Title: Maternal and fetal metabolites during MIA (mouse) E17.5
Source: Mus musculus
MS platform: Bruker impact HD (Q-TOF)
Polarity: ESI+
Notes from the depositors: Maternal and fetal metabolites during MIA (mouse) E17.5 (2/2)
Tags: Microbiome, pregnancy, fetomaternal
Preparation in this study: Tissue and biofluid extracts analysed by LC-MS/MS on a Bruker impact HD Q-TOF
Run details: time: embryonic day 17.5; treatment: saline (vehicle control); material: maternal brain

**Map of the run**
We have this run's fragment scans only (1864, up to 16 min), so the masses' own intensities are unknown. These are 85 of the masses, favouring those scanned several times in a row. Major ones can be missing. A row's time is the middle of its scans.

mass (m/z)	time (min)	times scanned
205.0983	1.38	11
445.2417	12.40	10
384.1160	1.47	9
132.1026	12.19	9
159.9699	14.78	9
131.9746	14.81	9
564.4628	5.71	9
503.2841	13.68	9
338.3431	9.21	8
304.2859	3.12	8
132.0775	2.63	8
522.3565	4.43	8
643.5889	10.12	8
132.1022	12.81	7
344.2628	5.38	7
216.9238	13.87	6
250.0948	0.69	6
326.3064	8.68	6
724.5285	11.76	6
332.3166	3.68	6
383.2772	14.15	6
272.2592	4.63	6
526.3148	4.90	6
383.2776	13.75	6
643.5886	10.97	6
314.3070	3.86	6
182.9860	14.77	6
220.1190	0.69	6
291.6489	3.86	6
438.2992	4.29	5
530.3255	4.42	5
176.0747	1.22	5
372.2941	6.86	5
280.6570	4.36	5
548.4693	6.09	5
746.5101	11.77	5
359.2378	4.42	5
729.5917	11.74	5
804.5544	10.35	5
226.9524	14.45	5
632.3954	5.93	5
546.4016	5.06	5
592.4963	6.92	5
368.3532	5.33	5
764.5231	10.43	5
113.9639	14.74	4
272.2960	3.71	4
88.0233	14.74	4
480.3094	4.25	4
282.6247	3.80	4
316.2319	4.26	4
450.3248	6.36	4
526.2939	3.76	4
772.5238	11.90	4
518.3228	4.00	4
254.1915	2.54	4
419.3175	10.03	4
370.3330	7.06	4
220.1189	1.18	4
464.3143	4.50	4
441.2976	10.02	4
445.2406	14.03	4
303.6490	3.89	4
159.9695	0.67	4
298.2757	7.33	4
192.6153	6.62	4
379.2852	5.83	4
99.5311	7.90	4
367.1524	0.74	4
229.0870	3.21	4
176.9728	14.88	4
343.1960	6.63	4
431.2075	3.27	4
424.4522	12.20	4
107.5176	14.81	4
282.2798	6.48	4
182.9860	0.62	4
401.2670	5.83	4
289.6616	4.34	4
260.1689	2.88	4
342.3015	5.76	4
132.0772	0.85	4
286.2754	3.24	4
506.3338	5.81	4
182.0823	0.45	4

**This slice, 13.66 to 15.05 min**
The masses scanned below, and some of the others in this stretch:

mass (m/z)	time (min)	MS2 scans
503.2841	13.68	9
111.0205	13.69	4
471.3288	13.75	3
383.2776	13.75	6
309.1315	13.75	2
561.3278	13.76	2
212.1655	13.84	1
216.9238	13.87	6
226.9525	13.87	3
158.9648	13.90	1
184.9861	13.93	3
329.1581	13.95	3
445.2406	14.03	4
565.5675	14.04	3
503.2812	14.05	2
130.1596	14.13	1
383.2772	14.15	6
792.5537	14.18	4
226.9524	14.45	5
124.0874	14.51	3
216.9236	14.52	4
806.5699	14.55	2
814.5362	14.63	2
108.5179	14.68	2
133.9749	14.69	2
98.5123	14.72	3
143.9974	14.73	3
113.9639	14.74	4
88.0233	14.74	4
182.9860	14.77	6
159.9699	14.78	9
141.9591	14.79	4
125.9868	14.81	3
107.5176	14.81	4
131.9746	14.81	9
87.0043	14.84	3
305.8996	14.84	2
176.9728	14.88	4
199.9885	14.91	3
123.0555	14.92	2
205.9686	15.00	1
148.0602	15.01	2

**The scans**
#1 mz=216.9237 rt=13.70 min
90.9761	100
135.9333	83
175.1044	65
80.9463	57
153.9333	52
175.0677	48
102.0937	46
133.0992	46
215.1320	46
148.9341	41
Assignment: Reads as salt cluster ion (C2O2ClF3Na3+). This scan alone may not settle the call. (p = 0.95)

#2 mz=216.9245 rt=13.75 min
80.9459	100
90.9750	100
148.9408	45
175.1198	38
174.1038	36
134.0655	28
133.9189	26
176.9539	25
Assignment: Likely inorganic or metal-containing ion. (p = 0.65)

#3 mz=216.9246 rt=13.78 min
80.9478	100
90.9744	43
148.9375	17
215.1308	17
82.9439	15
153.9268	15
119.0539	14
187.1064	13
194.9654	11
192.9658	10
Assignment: Reads as salt cluster ion (C2O2ClF3Na3+). (p = 0.97)

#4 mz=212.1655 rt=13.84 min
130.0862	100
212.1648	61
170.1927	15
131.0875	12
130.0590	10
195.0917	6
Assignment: [M+H]+ of C12H21NO2; a weak lead is 1-(cyclohexylamino)cyclopentane-1-carboxylic acid, O=C(O)C1(NC2CCCCC2)CCCC1 or something close to it. (p = 0.57).
Candidates for C12H21NO2 [M+H]+, with the chance of each:
  1-(cyclohexylamino)cyclopentane-1-carboxylic acid, O=C(O)C1(NC2CCCCC2)CCCC1: 0.37
  something else: 0.63

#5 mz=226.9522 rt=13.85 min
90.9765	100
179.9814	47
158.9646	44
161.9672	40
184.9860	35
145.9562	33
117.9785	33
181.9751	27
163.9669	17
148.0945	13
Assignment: Likely salt cluster ion. (p = 0.65)

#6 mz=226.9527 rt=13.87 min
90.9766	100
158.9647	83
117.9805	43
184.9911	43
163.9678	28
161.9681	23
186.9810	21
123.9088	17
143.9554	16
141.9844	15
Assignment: Likely salt cluster ion. (p = 0.80)

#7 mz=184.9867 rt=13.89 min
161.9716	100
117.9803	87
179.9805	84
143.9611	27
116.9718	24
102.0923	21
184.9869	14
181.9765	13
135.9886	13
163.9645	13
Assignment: Likely inorganic or metal-containing ion. (p = 0.80)

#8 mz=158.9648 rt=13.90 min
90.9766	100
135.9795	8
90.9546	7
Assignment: Likely salt cluster ion. This scan alone may not settle the call. (p = 0.95)

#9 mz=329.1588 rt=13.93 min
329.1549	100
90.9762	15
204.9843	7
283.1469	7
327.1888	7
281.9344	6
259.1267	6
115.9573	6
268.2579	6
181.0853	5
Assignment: Unassigned.

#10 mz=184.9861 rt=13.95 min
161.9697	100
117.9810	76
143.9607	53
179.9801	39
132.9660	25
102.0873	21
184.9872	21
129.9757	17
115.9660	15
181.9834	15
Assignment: Likely inorganic or metal-containing ion. (p = 0.80)

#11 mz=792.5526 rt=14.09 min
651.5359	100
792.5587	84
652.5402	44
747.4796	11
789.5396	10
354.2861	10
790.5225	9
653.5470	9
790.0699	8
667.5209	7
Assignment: [M+H]+ of PE 40:6, C45H78NO8P (rule-based lipid annotation).

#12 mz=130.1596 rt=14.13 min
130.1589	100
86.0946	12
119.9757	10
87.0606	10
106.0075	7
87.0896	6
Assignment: Ion formula C8H20N+; adduct and structure open.

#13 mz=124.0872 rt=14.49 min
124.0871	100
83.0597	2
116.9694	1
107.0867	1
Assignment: Ion formula C6H10N3+; adduct and structure open. (p = 0.96)

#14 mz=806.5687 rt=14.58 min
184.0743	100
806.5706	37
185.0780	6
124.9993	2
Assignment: Likely formula C46H80NO8P ([M+H]+, ion C46H81NO8P+). (p = 0.94) Class: Glycerophospholipids.

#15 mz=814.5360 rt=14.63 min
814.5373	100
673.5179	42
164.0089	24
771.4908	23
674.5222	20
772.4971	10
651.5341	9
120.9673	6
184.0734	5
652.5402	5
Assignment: Ion formula C45H78NNaO8P+; adduct and structure open. (p = 0.97) Class: Glycerophospholipids.

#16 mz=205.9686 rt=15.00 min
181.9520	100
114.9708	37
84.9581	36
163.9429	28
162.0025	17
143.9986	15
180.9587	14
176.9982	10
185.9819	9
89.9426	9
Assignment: Likely inorganic or metal-containing ion. (p = 0.65)

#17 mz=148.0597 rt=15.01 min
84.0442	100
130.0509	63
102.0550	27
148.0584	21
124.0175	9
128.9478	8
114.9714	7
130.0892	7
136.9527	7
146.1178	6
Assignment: Neutral losses: CH2O2 to 102.0550, CH2O2 + H2O to 84.0442. Low-mass fragments fit 102.0550 C4H8NO2+, 84.0442 C4H6NO+. Often a marker: 84.0442 (glutamate or glutamine fragment); isomers are possible.

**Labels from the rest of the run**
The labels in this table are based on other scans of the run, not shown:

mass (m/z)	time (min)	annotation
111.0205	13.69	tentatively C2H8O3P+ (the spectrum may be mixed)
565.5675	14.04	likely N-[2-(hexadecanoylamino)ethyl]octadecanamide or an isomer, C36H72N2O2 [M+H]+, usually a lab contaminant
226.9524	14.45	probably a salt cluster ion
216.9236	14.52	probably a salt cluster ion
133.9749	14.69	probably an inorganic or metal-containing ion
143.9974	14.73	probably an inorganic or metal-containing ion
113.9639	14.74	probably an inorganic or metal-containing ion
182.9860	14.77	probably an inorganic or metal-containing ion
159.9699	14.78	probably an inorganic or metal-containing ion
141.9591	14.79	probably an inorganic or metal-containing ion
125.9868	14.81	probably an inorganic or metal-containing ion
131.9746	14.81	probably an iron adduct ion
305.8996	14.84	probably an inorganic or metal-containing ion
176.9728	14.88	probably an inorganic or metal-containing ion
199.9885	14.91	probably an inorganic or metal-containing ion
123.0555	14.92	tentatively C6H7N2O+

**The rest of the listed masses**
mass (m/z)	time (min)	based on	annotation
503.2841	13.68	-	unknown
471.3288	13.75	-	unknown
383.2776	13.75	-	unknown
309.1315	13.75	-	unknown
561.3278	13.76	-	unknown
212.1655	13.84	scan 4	tentatively 1-(cyclohexylamino)cyclopentane-1-carboxylic acid or an isomer, C12H21NO2 [M+H]+
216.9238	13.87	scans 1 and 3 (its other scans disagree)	probably a salt cluster ion
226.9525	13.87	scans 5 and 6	probably a salt cluster ion
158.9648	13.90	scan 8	probably a salt cluster ion
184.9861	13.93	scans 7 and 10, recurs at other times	probably an inorganic or metal-containing ion (perhaps background, or a peak's tail)
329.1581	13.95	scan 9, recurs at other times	unknown (perhaps background, or a peak's tail)
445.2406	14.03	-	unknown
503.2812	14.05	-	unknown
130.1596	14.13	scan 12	probably C8H20N+
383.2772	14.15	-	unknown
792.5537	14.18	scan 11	PE 40:6, C45H78NO8P [M+H]+
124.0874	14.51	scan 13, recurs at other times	C6H10N3+ (perhaps background, or a peak's tail)
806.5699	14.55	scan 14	probably C46H80NO8P [M+H]+
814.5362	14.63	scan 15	C45H78NNaO8P+
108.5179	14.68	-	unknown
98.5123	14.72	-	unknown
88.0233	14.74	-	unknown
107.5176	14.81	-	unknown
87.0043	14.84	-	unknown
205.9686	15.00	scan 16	probably an inorganic or metal-containing ion
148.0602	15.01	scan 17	unknown